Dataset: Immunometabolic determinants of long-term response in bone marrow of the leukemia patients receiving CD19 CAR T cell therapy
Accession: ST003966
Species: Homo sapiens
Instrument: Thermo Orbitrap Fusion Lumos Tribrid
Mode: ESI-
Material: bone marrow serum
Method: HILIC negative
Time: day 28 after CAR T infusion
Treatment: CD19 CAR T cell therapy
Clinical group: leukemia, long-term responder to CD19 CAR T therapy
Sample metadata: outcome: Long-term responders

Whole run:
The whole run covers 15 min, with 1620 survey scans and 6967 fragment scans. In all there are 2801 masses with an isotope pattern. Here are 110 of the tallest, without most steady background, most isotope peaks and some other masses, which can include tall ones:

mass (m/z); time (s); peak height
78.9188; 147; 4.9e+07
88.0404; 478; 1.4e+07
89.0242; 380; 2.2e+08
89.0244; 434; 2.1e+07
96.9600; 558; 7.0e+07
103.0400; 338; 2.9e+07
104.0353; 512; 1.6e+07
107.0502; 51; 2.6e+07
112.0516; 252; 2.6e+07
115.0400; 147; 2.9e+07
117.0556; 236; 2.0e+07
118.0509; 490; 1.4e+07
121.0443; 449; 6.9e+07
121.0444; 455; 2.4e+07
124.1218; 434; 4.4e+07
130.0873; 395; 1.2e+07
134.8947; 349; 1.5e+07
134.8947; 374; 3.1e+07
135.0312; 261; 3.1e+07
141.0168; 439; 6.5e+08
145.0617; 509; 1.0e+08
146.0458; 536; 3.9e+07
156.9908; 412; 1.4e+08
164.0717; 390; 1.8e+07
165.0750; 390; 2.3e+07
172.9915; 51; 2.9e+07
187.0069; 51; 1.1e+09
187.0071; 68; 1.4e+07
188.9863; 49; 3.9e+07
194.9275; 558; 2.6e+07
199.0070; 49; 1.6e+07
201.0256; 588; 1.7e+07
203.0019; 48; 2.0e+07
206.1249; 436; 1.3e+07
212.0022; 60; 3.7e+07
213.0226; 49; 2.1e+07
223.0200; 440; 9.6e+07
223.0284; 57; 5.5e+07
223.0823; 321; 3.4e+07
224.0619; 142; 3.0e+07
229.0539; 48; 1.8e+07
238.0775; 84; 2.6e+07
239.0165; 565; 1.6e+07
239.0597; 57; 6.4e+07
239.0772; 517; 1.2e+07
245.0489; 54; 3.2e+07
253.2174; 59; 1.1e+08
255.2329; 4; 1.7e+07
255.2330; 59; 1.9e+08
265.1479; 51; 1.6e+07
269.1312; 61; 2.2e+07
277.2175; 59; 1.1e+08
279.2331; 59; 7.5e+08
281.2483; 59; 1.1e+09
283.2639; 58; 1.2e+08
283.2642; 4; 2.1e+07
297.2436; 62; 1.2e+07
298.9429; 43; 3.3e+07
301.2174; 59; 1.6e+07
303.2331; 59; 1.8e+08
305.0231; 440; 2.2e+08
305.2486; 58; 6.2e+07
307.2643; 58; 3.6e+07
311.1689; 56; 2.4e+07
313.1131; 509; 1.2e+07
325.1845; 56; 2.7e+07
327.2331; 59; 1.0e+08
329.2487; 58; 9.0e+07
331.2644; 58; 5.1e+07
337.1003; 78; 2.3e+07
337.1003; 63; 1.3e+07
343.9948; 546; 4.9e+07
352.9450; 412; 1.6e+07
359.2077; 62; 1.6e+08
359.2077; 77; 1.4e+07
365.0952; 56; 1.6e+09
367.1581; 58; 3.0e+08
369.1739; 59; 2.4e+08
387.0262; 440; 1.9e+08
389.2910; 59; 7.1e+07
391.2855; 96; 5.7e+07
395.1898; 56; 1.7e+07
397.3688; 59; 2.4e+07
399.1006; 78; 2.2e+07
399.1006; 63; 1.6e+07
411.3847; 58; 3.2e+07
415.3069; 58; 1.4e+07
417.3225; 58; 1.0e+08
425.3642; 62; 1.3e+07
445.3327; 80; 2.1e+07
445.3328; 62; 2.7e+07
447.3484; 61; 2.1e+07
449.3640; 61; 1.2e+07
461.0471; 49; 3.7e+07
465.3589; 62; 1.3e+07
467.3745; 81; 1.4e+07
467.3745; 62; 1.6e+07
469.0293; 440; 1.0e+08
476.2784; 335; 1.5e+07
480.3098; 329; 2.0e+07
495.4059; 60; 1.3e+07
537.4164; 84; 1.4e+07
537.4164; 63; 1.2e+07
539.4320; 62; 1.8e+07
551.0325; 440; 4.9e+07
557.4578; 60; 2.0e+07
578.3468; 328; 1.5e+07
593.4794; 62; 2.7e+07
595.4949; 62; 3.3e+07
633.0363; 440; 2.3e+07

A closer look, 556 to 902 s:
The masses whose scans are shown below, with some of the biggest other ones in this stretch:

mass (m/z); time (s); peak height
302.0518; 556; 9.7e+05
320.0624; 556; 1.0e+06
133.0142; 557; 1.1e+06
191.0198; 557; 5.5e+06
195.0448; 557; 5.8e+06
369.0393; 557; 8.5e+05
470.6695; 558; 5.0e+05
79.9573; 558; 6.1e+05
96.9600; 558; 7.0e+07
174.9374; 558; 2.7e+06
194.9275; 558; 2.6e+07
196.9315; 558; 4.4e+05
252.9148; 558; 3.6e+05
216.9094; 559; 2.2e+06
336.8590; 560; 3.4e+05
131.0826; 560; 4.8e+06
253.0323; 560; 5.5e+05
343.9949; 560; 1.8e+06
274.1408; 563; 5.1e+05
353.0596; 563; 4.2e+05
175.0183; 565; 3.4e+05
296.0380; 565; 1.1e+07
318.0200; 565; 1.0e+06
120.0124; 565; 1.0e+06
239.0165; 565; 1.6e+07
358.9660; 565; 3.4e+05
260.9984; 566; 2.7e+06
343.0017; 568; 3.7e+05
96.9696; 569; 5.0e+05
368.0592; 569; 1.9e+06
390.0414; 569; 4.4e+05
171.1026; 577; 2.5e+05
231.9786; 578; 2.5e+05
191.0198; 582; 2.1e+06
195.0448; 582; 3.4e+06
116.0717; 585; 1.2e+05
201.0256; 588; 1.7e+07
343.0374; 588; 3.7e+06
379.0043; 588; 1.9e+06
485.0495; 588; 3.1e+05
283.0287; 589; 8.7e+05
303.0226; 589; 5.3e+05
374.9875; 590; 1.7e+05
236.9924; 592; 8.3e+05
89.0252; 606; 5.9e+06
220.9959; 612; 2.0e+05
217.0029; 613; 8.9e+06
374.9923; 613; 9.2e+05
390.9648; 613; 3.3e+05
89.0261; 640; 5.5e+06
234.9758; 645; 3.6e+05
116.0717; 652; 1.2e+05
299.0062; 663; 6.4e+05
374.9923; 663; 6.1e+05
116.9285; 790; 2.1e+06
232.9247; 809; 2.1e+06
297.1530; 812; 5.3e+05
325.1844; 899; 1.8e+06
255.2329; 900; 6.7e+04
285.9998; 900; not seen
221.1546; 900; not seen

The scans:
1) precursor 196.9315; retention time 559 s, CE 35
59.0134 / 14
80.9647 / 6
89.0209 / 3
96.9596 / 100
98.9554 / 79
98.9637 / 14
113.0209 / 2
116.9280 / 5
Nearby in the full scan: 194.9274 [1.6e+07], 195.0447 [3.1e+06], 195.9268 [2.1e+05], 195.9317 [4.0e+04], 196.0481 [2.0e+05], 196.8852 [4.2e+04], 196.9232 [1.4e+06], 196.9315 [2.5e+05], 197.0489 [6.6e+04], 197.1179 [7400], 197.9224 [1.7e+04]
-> Likely inorganic or metal-containing ion. The spectrum may be mixed.

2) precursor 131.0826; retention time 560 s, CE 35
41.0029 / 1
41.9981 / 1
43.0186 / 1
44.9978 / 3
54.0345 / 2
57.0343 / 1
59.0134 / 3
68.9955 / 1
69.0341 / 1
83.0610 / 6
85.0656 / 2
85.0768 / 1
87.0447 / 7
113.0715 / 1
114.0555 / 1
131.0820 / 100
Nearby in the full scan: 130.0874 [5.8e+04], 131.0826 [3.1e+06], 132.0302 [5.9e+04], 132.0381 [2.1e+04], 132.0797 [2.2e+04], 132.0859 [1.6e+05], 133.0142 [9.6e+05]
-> Composition C5H11N2O2-; not identified further.
Peaks: m/z 41.0029 C2HO- loss of C3H10N2O; m/z 41.9981 CNO- loss of C4H11NO; m/z 43.0186 C2H3O- loss of C3H8N2O; m/z 44.9978 CHO2- loss of C4H10N2; m/z 54.0345 C3H4N- loss of C2H7NO2; m/z 57.0343 C3H5O- loss of C2H6N2O; m/z 59.0134 C2H3O2- loss of C3H8N2; m/z 69.0341 C4H5O- loss of CH6N2O; m/z 83.0610 C4H7N2- loss of CH4O2; m/z 85.0768 C4H9N2- loss of CH2O2; m/z 87.0447 C4H7O2- loss of CH4N2; m/z 113.0715 C5H9N2O- loss of H2O; m/z 114.0555 C5H8NO2- loss of NH3; m/z 131.0820 C5H11N2O2- (precursor)

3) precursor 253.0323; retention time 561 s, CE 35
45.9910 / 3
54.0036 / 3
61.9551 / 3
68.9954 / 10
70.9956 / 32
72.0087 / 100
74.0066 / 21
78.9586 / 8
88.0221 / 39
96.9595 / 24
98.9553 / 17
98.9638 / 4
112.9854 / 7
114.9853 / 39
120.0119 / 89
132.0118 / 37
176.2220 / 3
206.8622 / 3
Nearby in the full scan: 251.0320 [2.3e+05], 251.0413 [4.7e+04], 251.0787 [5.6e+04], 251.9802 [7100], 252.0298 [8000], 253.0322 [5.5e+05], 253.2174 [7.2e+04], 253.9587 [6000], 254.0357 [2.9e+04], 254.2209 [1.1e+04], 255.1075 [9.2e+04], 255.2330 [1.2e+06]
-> Composition C7H13N2O4S2-; not identified further. Class: Carboxylic acids and derivatives.
Peaks: m/z 70.9956 C3H3S-; m/z 72.0087 C2H2NO2-; m/z 74.0066 C2H4NS-; m/z 88.0221 C3H6NS-; m/z 96.9595 HO4S-; m/z 114.9853 C4H3O2S-; m/z 120.0119 C3H6NO2S-; m/z 132.0118 C4H6NO2S-

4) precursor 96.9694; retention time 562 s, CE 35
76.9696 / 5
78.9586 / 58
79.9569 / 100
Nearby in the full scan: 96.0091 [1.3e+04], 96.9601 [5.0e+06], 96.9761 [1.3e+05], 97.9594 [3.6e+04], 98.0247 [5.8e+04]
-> Likely inorganic or metal-containing ion. The spectrum may be mixed.

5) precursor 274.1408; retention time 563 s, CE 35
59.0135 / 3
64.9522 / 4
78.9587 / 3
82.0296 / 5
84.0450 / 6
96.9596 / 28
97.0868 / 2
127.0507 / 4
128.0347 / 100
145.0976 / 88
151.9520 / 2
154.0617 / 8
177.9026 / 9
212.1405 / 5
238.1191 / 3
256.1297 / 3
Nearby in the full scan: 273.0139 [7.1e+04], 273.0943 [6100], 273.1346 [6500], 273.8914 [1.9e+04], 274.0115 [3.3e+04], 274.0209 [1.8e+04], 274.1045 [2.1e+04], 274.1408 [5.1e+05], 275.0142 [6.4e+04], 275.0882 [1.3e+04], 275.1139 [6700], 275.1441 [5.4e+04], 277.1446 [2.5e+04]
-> Composition C11H20N3O5-; not identified further. Class: Carboxylic acids and derivatives.
Peaks: m/z 82.0296 C4H4NO-; m/z 84.0450 C4H6NO-; m/z 127.0507 C5H7N2O2-; m/z 128.0347 C5H6NO3-; m/z 145.0976 C6H13N2O2-; m/z 154.0617 C6H8N3O2-

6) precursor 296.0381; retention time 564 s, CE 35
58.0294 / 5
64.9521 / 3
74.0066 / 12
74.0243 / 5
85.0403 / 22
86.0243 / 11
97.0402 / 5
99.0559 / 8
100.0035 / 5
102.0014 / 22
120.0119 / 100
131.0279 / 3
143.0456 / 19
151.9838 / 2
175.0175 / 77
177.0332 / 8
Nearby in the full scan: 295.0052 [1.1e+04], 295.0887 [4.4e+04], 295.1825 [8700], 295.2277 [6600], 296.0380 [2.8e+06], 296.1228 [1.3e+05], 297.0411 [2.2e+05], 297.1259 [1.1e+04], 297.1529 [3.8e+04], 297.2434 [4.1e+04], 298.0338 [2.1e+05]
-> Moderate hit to Cystinylglycine, NC(CSSCC(N)C(=O)NCC(=O)O)C(=O)O; C8H15N3O5S2 as [M-H]-. The formula is firmer than the structure.
Peaks: m/z 74.0066 C2H4NS-; m/z 85.0403 C3H5N2O-; m/z 86.0243 C3H4NO2-; m/z 97.0402 C4H5N2O-; m/z 100.0035 C3H2NO3-; m/z 102.0014 C3H4NOS-; m/z 120.0119 C3H6NO2S-; m/z 143.0456 C5H7N2O3-; m/z 151.9838 C3H6NO2S2-; m/z 175.0175 C5H7N2O3S-; m/z 177.0332 C5H9N2O3S-

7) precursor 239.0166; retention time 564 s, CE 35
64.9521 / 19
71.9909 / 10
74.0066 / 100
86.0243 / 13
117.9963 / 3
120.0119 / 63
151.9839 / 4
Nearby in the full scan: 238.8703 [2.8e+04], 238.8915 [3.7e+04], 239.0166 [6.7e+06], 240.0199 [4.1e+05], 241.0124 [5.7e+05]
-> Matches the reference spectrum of Cystine. Formula C6H12N2O4S2, ion [M-H]-, structure NC(CSSCC(N)C(=O)O)C(=O)O. Class: Carboxylic acids and derivatives.
Peaks: m/z 64.9521 HS2-; m/z 71.9909 C2H2NS-; m/z 74.0066 C2H4NS-; m/z 86.0243 C3H4NO2-; m/z 117.9963 C3H4NO2S-; m/z 120.0119 C3H6NO2S-; m/z 151.9839 C3H6NO2S2- loss of C3H5NO2

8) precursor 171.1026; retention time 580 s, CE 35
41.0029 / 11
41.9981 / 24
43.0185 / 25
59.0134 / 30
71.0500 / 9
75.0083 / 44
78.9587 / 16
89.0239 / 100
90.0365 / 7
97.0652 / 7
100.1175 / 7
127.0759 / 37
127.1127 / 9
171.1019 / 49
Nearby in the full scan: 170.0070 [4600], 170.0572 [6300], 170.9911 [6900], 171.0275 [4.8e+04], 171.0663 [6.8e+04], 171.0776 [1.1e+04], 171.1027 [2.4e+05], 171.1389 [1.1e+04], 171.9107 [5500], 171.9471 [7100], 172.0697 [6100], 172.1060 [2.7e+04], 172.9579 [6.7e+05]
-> Composition C9H15O3-; not identified further.
Peaks: m/z 41.0029 C2HO-; m/z 43.0185 C2H3O-; m/z 59.0134 C2H3O2-; m/z 71.0500 C4H7O-; m/z 75.0083 C2H3O3- loss of C7H12; m/z 89.0239 C3H5O3- loss of C6H10; m/z 97.0652 C6H9O- loss of C3H6O2; m/z 127.0759 C7H11O2- loss of C2H4O; m/z 127.1127 C8H15O- loss of CO2; m/z 171.1019 C9H15O3- (precursor)

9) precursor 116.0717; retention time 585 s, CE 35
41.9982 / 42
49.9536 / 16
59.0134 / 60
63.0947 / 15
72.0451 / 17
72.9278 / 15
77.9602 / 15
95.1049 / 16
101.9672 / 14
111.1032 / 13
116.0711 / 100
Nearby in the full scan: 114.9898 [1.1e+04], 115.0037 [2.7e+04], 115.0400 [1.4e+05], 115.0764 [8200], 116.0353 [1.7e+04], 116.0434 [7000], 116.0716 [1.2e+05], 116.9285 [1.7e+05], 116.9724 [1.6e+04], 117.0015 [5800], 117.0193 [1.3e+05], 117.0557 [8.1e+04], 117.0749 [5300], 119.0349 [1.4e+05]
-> Ion C5H10NO2-, likely [M-H]- of C5H11NO2; structure open.
Peaks: m/z 41.9982 CNO- loss of C4H10O; m/z 59.0134 C2H3O2- loss of C3H7N; m/z 72.0451 C3H6NO- loss of C2H4O; m/z 116.0711 C5H10NO2- (precursor)

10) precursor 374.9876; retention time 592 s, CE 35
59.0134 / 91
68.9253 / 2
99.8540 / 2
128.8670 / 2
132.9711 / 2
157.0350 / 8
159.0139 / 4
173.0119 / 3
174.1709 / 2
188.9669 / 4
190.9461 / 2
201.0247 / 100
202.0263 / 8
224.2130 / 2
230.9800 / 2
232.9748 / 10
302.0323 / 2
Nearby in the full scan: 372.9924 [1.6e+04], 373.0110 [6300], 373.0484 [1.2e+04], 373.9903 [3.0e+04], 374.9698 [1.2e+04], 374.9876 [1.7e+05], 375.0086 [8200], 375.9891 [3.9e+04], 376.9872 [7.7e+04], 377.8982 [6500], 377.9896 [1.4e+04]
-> Formula C9H12O14S ([M-H]-), rings plus double bonds: 4. No structure assigned.
Peaks: m/z 59.0134 C2H3O2-; m/z 232.9748 C7H5O7S-

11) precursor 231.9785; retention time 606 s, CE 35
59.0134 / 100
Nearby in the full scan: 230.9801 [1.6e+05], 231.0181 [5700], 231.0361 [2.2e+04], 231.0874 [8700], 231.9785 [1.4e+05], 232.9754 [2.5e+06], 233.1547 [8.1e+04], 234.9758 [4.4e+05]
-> No formula scored well. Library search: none.

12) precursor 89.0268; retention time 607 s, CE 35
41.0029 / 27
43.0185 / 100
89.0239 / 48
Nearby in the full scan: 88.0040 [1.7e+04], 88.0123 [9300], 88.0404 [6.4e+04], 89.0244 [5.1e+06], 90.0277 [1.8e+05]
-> No formula scored well. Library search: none.

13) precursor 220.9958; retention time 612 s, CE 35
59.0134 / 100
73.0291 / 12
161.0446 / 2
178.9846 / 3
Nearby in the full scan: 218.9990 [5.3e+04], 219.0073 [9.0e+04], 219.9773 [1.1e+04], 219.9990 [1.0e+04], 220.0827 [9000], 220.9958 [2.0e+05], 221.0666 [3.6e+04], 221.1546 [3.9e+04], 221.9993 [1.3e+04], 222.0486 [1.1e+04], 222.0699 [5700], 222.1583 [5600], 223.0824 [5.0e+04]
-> Low-mass fragments fit 73.0291 C3H5O2-, 59.0134 C2H3O2-. No formula scored well. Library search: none.

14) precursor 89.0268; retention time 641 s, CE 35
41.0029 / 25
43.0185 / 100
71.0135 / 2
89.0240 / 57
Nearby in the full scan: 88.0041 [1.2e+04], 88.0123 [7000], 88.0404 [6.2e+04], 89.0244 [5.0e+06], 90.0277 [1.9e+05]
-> No formula scored well. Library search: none.

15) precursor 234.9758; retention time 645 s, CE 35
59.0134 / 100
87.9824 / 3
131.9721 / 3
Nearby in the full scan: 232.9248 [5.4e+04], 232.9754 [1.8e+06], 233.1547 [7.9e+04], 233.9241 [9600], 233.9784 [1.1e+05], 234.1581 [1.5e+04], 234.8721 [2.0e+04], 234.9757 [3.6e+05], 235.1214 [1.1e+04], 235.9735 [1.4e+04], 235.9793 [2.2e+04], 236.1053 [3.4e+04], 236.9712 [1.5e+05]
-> Low-mass fragments fit 59.0134 C2H3O2-. Candidate ion formulas, none certain: C6H4ClN2O6-, score 0.18. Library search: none.

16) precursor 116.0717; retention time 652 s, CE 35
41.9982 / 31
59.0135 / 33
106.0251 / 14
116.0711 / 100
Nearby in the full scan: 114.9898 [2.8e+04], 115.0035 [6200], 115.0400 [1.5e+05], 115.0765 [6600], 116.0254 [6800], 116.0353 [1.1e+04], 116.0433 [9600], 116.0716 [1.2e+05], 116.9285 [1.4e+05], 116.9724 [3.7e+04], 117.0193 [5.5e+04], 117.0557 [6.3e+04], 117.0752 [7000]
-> Ion C5H10NO2-, likely [M-H]- of C5H11NO2; structure open.
Peaks: m/z 41.9982 CNO- loss of C4H10O; m/z 59.0135 C2H3O2- loss of C3H7N; m/z 116.0711 C5H10NO2- (precursor)

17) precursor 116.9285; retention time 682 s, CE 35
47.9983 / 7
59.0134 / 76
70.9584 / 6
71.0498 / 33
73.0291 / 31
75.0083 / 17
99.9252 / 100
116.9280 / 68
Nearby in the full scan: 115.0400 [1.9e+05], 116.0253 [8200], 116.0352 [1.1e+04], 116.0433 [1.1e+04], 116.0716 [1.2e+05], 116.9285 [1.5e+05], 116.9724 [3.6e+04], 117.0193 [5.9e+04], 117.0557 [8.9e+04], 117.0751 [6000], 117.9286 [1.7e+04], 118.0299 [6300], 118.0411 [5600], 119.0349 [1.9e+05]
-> No formula scored well. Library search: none. The spectrum may be mixed.

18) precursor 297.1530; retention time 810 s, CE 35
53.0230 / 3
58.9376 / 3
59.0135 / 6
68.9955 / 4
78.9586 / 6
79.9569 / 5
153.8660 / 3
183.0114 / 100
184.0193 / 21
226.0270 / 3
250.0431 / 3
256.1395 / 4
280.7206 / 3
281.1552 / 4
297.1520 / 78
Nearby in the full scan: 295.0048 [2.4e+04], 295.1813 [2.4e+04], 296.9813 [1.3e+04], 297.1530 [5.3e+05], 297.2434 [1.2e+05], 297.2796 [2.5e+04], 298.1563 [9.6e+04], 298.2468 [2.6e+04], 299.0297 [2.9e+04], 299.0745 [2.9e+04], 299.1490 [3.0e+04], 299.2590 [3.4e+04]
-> Ion C16H25O3S-, likely [M-H]- of C16H26O3S; structure open. This scan alone may not settle the call.
Peaks: m/z 59.0135 C2H3O2-; m/z 183.0114 C8H7O3S-; m/z 184.0193 C8H8O3S-•; m/z 297.1520 C16H25O3S- (precursor)

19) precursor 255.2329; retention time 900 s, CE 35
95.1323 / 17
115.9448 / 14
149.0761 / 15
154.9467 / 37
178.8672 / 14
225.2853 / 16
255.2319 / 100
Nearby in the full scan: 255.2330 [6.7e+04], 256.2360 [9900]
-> Tentative composition C16H31O2-. Much of the strong signal is not assigned to this ion.

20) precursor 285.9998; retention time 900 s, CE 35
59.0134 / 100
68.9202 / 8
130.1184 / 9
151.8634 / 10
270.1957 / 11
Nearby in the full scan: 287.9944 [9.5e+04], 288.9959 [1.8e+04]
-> Low-mass fragments fit 59.0134 C2H3O2-. Candidate ion formulas, none certain: C11H6F2NO4S-, score 0.10. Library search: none.

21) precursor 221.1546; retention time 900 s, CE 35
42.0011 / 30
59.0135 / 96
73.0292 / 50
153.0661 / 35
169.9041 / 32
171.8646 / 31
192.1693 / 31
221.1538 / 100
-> Ion C14H21O2-, likely [M-H]- of C14H22O2; structure open.

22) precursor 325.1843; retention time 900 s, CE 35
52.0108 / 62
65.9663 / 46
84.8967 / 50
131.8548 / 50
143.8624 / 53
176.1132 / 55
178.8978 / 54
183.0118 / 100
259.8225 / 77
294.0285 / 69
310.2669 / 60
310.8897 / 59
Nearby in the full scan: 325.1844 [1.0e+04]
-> Composition C18H29O3S-; not identified further. This scan alone may not settle the call. Much of the strong signal is not assigned to this ion.

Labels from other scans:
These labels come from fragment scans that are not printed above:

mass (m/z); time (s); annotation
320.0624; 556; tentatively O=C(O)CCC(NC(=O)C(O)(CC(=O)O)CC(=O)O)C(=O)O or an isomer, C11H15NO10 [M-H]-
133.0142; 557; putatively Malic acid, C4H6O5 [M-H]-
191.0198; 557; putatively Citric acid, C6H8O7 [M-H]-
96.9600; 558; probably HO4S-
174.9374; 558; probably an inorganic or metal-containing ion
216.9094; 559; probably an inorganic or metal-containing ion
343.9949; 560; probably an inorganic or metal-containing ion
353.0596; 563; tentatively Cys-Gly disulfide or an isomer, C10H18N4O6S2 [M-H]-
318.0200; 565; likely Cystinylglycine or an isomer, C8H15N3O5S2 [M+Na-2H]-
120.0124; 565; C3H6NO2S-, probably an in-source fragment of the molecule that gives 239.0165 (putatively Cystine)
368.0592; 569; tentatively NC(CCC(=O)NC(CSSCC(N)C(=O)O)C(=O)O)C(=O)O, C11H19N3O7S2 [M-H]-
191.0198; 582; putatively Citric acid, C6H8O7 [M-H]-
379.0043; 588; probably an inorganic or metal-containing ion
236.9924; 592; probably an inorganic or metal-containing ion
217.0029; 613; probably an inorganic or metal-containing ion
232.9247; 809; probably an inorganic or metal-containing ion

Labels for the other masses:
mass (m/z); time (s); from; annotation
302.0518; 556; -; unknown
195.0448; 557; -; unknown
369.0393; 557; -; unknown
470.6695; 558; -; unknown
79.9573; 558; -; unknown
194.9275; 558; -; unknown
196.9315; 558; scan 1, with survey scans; probably an isotope peak of 194.9275
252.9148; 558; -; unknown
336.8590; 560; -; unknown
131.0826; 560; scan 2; C5H11N2O2-
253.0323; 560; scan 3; C7H13N2O4S2-
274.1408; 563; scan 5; C11H20N3O5-
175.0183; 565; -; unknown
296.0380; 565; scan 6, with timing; probably [M-H]- of the molecule that gives 318.0200 (likely Cystinylglycine or an isomer)
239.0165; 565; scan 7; putatively Cystine, C6H12N2O4S2 [M-H]-
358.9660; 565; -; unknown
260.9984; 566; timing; probably [M+Na-2H]- of the molecule that gives 239.0165 (putatively Cystine)
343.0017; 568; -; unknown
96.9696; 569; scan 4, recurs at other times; probably an inorganic or metal-containing ion (perhaps background, or a peak's tail)
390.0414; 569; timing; probably [M+Na-2H]- of the molecule that gives 368.0592 (tentatively NC(CCC(=O)NC(CSSCC(N)C(=O)O)C(=O)O)C(=O)O)
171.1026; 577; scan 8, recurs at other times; C9H15O3- (perhaps background, or a peak's tail)
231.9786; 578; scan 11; unknown
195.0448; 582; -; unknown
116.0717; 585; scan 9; probably C5H11NO2 [M-H]-
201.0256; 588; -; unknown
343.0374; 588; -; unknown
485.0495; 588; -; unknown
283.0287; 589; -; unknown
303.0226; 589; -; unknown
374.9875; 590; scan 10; probably C9H12O14S [M-H]-
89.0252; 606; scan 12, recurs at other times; unknown (perhaps background, or a peak's tail)
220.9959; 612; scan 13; unknown
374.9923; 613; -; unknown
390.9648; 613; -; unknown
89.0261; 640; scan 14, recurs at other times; unknown (perhaps background, or a peak's tail)
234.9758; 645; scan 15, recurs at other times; unknown (perhaps background, or a peak's tail)
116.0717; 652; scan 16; probably C5H11NO2 [M-H]-
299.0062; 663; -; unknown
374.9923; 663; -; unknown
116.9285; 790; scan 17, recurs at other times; unknown (perhaps background, or a peak's tail)
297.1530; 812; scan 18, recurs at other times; probably C16H26O3S [M-H]- (perhaps background, or a peak's tail)
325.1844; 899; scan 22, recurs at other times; probably C18H29O3S- (the spectrum may be mixed) (perhaps background, or a peak's tail)
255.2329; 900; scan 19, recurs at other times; tentatively C16H31O2- (the spectrum may be mixed) (perhaps background, or a peak's tail)
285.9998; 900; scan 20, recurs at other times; unknown (perhaps background, or a peak's tail)
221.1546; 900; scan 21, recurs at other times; probably C14H22O2 [M-H]- (not in the survey scan, so doubtful) (perhaps background, or a peak's tail)

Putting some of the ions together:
- At 565 s, 2 masses probably come from one molecule, likely Cystinylglycine or an isomer (C8H15N3O5S2): 318.0200 [M+Na-2H]- and 296.0380 [M-H]-.
- At 565 s, 3 masses probably come from one molecule, putatively Cystine (C6H12N2O4S2): 239.0165 [M-H]-, 260.9984 [M+Na-2H]- and 120.0124 fragment.
- At 569 s, 2 masses probably come from one molecule, tentatively NC(CCC(=O)NC(CSSCC(N)C(=O)O)C(=O)O)C(=O)O (C11H19N3O7S2): 368.0592 [M-H]- and 390.0414 [M+Na-2H]-.